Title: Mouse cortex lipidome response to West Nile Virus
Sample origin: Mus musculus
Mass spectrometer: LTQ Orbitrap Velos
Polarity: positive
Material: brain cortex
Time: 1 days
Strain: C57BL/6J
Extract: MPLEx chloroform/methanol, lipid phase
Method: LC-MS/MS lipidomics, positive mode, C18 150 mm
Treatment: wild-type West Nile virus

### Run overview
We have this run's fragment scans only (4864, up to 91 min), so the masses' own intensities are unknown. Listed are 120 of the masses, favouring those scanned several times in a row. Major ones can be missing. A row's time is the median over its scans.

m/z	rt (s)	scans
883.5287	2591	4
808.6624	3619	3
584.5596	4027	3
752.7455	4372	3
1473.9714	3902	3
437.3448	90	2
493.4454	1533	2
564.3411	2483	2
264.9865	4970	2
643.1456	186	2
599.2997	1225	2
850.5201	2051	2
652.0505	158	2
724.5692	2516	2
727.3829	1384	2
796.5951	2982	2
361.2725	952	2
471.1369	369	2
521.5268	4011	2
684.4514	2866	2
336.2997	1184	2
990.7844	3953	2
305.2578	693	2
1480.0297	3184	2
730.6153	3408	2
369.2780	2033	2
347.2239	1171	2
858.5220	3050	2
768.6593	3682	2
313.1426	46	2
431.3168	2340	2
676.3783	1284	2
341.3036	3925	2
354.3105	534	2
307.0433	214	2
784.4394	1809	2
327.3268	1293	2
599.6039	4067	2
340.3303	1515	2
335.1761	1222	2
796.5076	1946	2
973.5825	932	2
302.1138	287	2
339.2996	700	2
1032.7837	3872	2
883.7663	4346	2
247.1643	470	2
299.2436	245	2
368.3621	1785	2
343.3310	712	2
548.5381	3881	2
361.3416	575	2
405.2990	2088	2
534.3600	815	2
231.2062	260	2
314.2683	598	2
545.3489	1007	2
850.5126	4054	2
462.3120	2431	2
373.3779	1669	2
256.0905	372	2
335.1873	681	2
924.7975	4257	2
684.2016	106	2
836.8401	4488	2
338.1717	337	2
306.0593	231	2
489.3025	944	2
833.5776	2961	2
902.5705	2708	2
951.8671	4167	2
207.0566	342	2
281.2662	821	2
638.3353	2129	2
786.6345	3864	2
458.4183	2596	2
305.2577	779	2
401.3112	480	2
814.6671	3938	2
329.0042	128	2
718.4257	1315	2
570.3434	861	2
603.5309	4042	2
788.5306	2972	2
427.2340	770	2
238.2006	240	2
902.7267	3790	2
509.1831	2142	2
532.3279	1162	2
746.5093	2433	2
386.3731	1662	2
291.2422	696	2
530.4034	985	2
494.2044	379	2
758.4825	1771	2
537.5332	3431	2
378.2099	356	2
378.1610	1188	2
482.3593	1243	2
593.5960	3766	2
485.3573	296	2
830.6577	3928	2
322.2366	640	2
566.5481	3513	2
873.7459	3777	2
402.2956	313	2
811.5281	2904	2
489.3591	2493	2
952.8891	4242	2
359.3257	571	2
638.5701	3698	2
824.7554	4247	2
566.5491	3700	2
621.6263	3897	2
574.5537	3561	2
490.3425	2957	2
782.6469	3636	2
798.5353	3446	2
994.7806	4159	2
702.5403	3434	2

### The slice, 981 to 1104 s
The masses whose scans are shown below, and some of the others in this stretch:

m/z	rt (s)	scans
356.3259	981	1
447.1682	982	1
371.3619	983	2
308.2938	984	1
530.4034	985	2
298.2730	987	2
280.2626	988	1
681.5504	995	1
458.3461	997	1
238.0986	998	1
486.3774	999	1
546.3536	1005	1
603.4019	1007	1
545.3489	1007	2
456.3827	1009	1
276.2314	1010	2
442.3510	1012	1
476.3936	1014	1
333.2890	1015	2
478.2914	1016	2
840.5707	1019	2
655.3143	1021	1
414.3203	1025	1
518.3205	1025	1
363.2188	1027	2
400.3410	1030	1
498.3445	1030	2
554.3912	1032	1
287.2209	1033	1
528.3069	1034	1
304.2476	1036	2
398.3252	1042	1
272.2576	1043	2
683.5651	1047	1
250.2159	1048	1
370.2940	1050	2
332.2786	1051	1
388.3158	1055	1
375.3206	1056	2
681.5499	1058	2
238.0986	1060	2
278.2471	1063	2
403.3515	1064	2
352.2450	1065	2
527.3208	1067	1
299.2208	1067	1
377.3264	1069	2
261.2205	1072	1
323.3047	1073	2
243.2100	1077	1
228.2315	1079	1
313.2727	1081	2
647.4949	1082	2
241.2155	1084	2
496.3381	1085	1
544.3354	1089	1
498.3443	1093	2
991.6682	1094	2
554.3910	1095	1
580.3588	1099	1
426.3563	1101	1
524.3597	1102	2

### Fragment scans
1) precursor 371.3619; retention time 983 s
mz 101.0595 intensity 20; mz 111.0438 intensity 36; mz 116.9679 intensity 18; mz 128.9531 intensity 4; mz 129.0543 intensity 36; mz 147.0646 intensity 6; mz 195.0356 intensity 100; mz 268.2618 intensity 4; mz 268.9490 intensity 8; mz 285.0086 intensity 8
By mass alone: 129.0543 C6H9O3+, 111.0438 C6H7O2+, 101.0595 C5H9O2+. Formula: undetermined. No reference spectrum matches.

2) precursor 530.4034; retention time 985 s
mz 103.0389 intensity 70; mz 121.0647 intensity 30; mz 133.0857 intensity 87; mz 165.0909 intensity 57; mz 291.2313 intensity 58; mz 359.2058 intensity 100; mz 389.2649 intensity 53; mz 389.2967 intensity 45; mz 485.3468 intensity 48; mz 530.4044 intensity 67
C29H56NO7+; most likely C29H52O7 as [M+NH4]+. No structure assigned. (p = 0.89).
Structure candidates for C29H52O7 [M+NH4]+, most likely first:
  CCCCCCCCCc1ccc(OCCOCCOCCOCCOCCOCCOCC)cc1: 10%
  CCCCCCCCC(C)(C)c1ccc(OCCOCCOCCOCCOCCOCCO)cc1 (in silico): 3%
  not listed: 87%
Fragment ions:
  m/z 103.0389 C4H7O3+
  m/z 121.0647 C8H9O+
  m/z 165.0909 C10H13O2+
  m/z 291.2313 C19H31O2+
  m/z 359.2058 C18H31O7+
  m/z 485.3468 C27H49O7+ (loss of C2H7N)
  m/z 530.4044 C29H56NO7+ (precursor)

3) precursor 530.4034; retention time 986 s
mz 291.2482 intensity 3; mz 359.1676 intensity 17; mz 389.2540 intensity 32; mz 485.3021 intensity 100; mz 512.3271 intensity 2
Ion formula probably C29H56NO7+. A better scan would help confirm this. Much of the strong signal is not assigned to this ion.

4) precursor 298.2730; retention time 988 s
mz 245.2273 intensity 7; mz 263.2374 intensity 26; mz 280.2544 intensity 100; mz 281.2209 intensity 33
Composition C18H36NO2+; not identified further. Much of the strong signal is not assigned to this ion.

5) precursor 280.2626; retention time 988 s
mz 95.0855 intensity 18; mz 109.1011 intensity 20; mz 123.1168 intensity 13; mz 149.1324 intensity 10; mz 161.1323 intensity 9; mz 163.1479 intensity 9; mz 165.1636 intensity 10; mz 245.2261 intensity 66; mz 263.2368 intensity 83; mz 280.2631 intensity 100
Composition C18H34NO+; not identified further. (p = 1.00).
Fragment ions:
  m/z 95.0855 C7H11+
  m/z 109.1011 C8H13+
  m/z 123.1168 C9H15+
  m/z 149.1324 C11H17+
  m/z 163.1479 C12H19+
  m/z 165.1636 C12H21+
  m/z 245.2261 C18H29+ (loss of H2O + NH3)
  m/z 263.2368 C18H31O+ (loss of NH3)
  m/z 280.2631 C18H34NO+ (precursor)

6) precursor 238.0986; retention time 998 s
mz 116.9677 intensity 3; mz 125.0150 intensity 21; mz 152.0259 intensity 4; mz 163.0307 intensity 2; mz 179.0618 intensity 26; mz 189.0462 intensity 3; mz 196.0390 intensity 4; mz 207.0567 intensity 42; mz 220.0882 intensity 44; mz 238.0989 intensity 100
Ketamine, CNC1(c2ccccc2Cl)CCCCC1=O or a close isomer (C13H16ClNO, [M+H]+). (p = 0.95). Likely class: Benzene and substituted derivatives.
Structure candidates for C13H16ClNO [M+H]+, most likely first:
  Ketamine, CNC1(c2ccccc2Cl)CCCCC1=O: 46%
  not listed: 54%
Fragment ions:
  m/z 125.0150 C7H6Cl+
  m/z 152.0259 C8H7ClN+ (loss of C5H10O)
  m/z 163.0307 C10H8Cl+ (loss of C3H9NO)
  m/z 179.0618 C11H12Cl+ (loss of C2H5NO)
  m/z 189.0462 C12H10Cl+
  m/z 207.0567 C12H12ClO+ (loss of CH5N)
  m/z 220.0882 C13H15ClN+ (loss of H2O)
  m/z 238.0989 C13H17ClNO+ (precursor)

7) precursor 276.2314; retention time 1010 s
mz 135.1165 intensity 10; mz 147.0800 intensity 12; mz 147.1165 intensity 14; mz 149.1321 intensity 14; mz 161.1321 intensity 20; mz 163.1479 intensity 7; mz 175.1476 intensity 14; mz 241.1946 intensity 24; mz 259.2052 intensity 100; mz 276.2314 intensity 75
Composition C18H30NO+; not identified further. (p = 0.98).
Fragment ions:
  m/z 135.1165 C10H15+
  m/z 147.0800 C10H11O+
  m/z 147.1165 C11H15+
  m/z 149.1321 C11H17+
  m/z 161.1321 C12H17+
  m/z 163.1479 C12H19+
  m/z 175.1476 C13H19+
  m/z 241.1946 C18H25+ (loss of H2O + NH3)
  m/z 259.2052 C18H27O+ (loss of NH3)
  m/z 276.2314 C18H30NO+ (precursor)

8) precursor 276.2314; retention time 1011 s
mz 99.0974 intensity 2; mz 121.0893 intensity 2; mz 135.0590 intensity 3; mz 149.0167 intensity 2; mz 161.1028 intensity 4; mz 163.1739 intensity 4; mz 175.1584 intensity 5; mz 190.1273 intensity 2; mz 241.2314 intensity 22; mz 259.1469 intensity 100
Composition C18H30NO+; not identified further. A better scan would help confirm this. Much of the strong signal is not assigned to this ion.

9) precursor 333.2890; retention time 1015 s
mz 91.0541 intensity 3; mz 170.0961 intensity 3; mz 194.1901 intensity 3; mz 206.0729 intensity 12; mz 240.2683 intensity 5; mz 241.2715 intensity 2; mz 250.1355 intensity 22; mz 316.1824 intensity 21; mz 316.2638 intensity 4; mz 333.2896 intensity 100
Neutral losses: NH3 to 316.2638. By mass alone: 91.0541 C7H7+. Formula: undetermined. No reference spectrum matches.

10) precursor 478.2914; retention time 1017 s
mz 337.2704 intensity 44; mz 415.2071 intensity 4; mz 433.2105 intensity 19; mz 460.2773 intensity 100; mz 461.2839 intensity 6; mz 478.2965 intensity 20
Composition C23H45NO7P+; not identified further. A better scan would help confirm this.

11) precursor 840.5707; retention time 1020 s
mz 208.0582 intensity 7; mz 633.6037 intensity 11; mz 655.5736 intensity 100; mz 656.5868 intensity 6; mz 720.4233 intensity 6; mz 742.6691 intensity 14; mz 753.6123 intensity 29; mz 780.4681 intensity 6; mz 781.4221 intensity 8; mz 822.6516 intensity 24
Probably PS 40:4, C46H82NO10P, as [M+H]+. (p = 0.74)

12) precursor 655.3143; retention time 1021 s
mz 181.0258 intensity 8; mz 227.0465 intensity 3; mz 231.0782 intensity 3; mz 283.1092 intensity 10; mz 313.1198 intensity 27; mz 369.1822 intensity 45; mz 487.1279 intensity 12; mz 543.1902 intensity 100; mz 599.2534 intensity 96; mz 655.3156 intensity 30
Neutral losses: C4H8 to 599.2534. Tentative formulas, best first: C40H44N2NaO5+, score 0.17. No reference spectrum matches.

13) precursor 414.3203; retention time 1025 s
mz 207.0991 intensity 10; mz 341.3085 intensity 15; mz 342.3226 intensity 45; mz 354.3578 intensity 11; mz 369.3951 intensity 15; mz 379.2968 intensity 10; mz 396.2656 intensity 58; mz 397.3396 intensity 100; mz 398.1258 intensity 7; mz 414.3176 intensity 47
Composition C23H44NO5+; not identified further. A better scan would help confirm this. Much of the strong signal is not assigned to this ion.

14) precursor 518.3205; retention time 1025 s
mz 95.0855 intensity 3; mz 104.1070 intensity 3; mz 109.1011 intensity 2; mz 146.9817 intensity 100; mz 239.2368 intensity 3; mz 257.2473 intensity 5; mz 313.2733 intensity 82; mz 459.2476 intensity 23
Tentatively the lipid LPC 16:0 (C24H50NO7P, [M+Na]+). (p = 0.64).
Fragment ions:
  m/z 146.9817 C2H5NaO4P+
  m/z 257.2473 C16H33O2+
  m/z 313.2733 C19H37O3+
  m/z 459.2476 C21H41NaO7P+ (loss of C3H9N)

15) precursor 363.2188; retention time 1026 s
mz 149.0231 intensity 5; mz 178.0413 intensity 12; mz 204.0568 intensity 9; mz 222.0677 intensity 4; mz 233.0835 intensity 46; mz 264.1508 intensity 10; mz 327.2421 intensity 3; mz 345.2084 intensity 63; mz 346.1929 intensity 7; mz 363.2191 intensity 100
C21H32ClN2O+; most likely C21H31ClN2O as [M+H]+. No structure assigned. (p = 0.85).
Fragment ions:
  m/z 178.0413 C10H9ClN+
  m/z 204.0568 C12H11ClN+
  m/z 222.0677 C12H13ClNO+
  m/z 233.0835 C13H14ClN2+
  m/z 264.1508 C16H23ClN+ (loss of C5H9NO)
  m/z 327.2421 C21H31N2O+ (loss of HCl)
  m/z 345.2084 C21H30ClN2+ (loss of H2O)
  m/z 346.1929 C21H29ClNO+ (loss of NH3)
  m/z 363.2191 C21H32ClN2O+ (precursor)

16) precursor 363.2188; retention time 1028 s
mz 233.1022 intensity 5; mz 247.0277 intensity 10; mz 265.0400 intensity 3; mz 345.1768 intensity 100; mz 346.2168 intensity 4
Composition C21H32ClN2O+; not identified further. A better scan would help confirm this. Much of the strong signal is not assigned to this ion.

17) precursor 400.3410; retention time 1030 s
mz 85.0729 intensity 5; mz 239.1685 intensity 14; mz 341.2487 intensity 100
Ion formula probably C23H46NO4+. Much of the strong signal is not assigned to this ion.

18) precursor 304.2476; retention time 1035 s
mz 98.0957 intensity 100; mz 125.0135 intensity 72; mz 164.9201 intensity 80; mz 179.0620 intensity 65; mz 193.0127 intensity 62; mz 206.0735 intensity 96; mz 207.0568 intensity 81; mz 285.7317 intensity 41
Ion formula probably C16H34NO4+. A better scan would help confirm this.

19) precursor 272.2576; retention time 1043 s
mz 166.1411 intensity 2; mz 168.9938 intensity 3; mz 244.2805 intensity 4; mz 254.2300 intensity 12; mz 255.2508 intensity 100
Ion formula probably C16H34NO2+. Much of the strong signal is not assigned to this ion.

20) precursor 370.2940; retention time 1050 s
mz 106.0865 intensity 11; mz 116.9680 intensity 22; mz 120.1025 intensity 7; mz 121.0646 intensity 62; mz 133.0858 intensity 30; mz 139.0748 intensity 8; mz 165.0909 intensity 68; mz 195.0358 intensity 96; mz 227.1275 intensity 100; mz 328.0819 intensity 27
C21H40NO4+; most likely C21H36O4 as [M+NH4]+. No structure assigned. (p = 0.93).
Fragment ions:
  m/z 121.0646 C8H9O+
  m/z 139.0748 C8H11O2+
  m/z 165.0909 C10H13O2+
  m/z 227.1275 C12H19O4+

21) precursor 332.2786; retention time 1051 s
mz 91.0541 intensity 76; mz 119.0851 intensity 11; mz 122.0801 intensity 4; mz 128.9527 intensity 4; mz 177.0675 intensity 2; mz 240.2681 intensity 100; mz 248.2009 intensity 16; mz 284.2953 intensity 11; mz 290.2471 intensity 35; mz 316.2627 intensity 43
By mass alone: 119.0851 C9H11+, 91.0541 C7H7+. Commonly read as 91.0541 (benzyl or tropylium), though other structures fit. Formula: undetermined. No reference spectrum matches.

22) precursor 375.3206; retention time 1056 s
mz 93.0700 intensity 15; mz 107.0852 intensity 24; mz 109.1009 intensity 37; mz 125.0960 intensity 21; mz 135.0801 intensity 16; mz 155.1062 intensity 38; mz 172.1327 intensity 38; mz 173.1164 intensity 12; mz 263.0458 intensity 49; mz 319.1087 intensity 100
By mass alone: 135.0801 C9H11O+, 125.0960 C8H13O+, 109.1009 C8H13+, 107.0852 C8H11+, 93.0700 C7H9+. Formula: undetermined. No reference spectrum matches.

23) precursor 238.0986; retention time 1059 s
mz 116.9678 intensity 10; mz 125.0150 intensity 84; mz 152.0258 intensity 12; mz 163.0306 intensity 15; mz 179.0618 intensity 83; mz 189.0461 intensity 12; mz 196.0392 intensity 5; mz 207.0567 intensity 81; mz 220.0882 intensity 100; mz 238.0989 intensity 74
[M+H]+ of Ketamine (C13H16ClNO); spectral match. CNC1(c2ccccc2Cl)CCCCC1=O.
Fragment ions:
  m/z 125.0150 C7H6Cl+ chlorobenzyl
  m/z 152.0258 C8H7ClN+ (loss of C5H10O)
  m/z 163.0306 C10H8Cl+ (loss of C3H9NO)
  m/z 179.0618 C11H12Cl+ (loss of C2H5NO)
  m/z 189.0461 C12H10Cl+
  m/z 207.0567 C12H12ClO+ (loss of CH5N)
  m/z 220.0882 C13H15ClN+ (loss of H2O)
  m/z 238.0989 C13H17ClNO+ (precursor)

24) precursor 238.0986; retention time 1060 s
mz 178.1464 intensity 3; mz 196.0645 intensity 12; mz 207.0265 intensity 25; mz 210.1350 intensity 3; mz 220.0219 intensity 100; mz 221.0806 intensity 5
Composition C13H17ClNO+; not identified further. A better scan would help confirm this. Much of the strong signal is not assigned to this ion.

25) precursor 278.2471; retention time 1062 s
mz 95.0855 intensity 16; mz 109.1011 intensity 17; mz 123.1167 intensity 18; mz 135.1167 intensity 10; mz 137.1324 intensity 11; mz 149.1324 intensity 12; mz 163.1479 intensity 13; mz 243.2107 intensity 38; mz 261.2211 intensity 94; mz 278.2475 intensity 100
Composition C18H32NO+; not identified further. (p = 0.98).
Fragment ions:
  m/z 95.0855 C7H11+
  m/z 109.1011 C8H13+
  m/z 123.1167 C9H15+
  m/z 135.1167 C10H15+
  m/z 137.1324 C10H17+
  m/z 149.1324 C11H17+
  m/z 163.1479 C12H19+
  m/z 243.2107 C18H27+ (loss of H2O + NH3)
  m/z 261.2211 C18H29O+ (loss of NH3)
  m/z 278.2475 C18H32NO+ (precursor)

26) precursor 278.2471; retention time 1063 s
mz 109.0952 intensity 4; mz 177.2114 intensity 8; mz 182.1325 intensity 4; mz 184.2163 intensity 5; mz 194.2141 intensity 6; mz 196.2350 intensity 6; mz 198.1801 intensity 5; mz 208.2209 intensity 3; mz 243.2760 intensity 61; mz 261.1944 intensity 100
Composition C18H32NO+; not identified further. A better scan would help confirm this. Much of the strong signal is not assigned to this ion.

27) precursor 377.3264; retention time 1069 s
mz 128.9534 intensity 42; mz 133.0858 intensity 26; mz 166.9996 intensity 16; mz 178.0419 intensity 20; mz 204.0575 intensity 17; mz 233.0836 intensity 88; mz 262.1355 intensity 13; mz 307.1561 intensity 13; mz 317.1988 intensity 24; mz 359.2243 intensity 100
By mass alone: 133.0858 C6H13O3+. Commonly read as 133.0858 (polyethylene glycol unit), though other structures fit. Formula: undetermined. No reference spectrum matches.

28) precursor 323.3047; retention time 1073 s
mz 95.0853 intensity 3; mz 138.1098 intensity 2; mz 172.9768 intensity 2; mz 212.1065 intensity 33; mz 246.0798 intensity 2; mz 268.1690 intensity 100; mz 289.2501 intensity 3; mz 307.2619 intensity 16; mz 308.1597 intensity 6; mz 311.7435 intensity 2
Ion formula probably C20H39N2O+. Another ion of the same compound would help confirm this. Much of the strong signal is not assigned to this ion.

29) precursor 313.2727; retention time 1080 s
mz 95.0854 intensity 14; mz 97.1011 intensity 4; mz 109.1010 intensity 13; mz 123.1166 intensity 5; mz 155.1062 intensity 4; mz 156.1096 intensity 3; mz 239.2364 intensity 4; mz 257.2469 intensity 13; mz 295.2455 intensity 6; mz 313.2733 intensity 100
Probably MG 16:0, C19H38O4, as [M+H-H2O]+. (p = 0.71).
Fragment ions:
  m/z 95.0854 C7H11+
  m/z 97.1011 C7H13+
  m/z 109.1010 C8H13+
  m/z 123.1166 C9H15+
  m/z 155.1062 C9H15O2+
  m/z 239.2364 C16H31O+ (loss of C3H6O2)
  m/z 257.2469 C16H33O2+ (loss of C3H4O)
  m/z 313.2733 C19H37O3+ (precursor)

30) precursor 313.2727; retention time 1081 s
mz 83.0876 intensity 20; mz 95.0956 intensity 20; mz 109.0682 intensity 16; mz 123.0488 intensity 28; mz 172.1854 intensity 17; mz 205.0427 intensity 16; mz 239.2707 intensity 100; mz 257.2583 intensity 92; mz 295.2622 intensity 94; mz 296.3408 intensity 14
Ion formula probably C19H37O3+.

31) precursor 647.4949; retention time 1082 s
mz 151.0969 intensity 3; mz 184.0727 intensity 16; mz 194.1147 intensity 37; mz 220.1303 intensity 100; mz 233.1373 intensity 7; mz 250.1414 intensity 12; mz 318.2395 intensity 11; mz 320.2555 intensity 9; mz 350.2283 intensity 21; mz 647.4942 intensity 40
C36H68N2NaO6+; most likely C36H68N2O6 as [M+Na]+. No structure assigned. (p = 0.76).
Fragment ions:
  m/z 194.1147 C9H17NNaO2+
  m/z 220.1303 C11H19NNaO2+
  m/z 233.1373 C11H21O5+
  m/z 250.1414 C12H21NNaO3+
  m/z 318.2395 C18H33NNaO2+
  m/z 320.2555 C18H35NNaO2+
  m/z 350.2283 C18H33NNaO4+
  m/z 647.4942 C36H68N2NaO6+ (precursor)

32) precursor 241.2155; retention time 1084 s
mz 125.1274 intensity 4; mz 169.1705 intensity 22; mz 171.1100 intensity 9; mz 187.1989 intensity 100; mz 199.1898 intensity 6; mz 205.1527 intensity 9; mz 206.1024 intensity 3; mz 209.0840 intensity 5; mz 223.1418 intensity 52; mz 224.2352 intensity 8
Composition C15H29O2+; not identified further. A better scan would help confirm this. Much of the strong signal is not assigned to this ion.

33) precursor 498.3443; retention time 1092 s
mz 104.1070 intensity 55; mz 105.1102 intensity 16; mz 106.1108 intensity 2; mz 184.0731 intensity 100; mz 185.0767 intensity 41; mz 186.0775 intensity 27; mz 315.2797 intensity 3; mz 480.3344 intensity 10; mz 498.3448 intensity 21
Neutral losses: H2O to 480.3344. By mass alone: 104.1070 C5H14NO+. Commonly read as 104.1070 (choline), though other structures fit. Formula: undetermined. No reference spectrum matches.

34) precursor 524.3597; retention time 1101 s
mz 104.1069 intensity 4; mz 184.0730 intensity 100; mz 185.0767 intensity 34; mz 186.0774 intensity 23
Ion formula probably C26H53NO7P+. The selected precursor is its M+2 isotope peak. (p = 0.90)

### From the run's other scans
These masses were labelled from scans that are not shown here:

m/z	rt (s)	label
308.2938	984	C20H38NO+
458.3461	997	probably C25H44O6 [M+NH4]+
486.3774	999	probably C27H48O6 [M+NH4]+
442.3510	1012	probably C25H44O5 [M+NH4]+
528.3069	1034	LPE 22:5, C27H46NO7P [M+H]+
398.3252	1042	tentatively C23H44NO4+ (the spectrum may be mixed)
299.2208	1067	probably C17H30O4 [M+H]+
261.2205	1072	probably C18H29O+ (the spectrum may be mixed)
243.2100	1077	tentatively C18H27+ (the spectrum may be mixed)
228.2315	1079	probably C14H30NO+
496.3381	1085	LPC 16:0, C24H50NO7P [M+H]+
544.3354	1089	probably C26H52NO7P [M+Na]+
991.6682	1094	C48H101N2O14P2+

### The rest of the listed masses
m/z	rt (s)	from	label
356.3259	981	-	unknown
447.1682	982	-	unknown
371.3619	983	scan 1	unknown
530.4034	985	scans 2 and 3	probably C29H52O7 [M+NH4]+
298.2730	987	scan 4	probably C18H36NO2+ (the spectrum may be mixed)
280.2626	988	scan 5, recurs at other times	C18H34NO+ (perhaps background, or a peak's tail)
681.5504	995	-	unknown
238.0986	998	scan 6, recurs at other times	Ketamine or an isomer, C13H16ClNO [M+H]+ (perhaps background, or a peak's tail)
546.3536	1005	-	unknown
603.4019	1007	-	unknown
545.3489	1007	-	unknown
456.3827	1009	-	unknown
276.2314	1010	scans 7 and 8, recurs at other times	C18H30NO+ (perhaps background, or a peak's tail)
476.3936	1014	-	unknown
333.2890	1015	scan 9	unknown
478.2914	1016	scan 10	probably C23H45NO7P+
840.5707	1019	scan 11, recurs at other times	likely PS 40:4, C46H82NO10P [M+H]+ (perhaps background, or a peak's tail)
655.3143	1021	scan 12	unknown
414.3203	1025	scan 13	probably C23H44NO5+ (the spectrum may be mixed)
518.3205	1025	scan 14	tentatively LPC 16:0, C24H50NO7P [M+Na]+
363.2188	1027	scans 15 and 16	probably C21H31ClN2O [M+H]+
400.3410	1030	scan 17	tentatively C23H46NO4+ (the spectrum may be mixed)
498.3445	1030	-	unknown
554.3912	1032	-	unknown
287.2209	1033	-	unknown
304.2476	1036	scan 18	tentatively C16H34NO4+
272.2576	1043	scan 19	tentatively C16H34NO2+ (the spectrum may be mixed)
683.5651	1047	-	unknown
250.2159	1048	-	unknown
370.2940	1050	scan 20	probably C21H36O4 [M+NH4]+
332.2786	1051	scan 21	unknown
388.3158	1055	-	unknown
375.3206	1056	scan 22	unknown
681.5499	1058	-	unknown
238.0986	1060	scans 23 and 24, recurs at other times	putatively Ketamine, C13H16ClNO [M+H]+ (perhaps background, or a peak's tail)
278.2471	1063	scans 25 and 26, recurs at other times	C18H32NO+ (perhaps background, or a peak's tail)
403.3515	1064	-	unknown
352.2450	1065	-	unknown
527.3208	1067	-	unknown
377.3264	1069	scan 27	unknown
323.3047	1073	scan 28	tentatively C20H39N2O+ (the spectrum may be mixed)
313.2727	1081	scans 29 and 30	likely MG 16:0, C19H38O4 [M+H-H2O]+
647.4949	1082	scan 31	probably C36H68N2O6 [M+Na]+
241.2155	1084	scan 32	probably C15H29O2+ (the spectrum may be mixed)
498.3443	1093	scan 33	unknown
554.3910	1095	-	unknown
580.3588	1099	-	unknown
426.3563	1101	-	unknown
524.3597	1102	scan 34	perhaps an isotope peak of C26H53NO7P+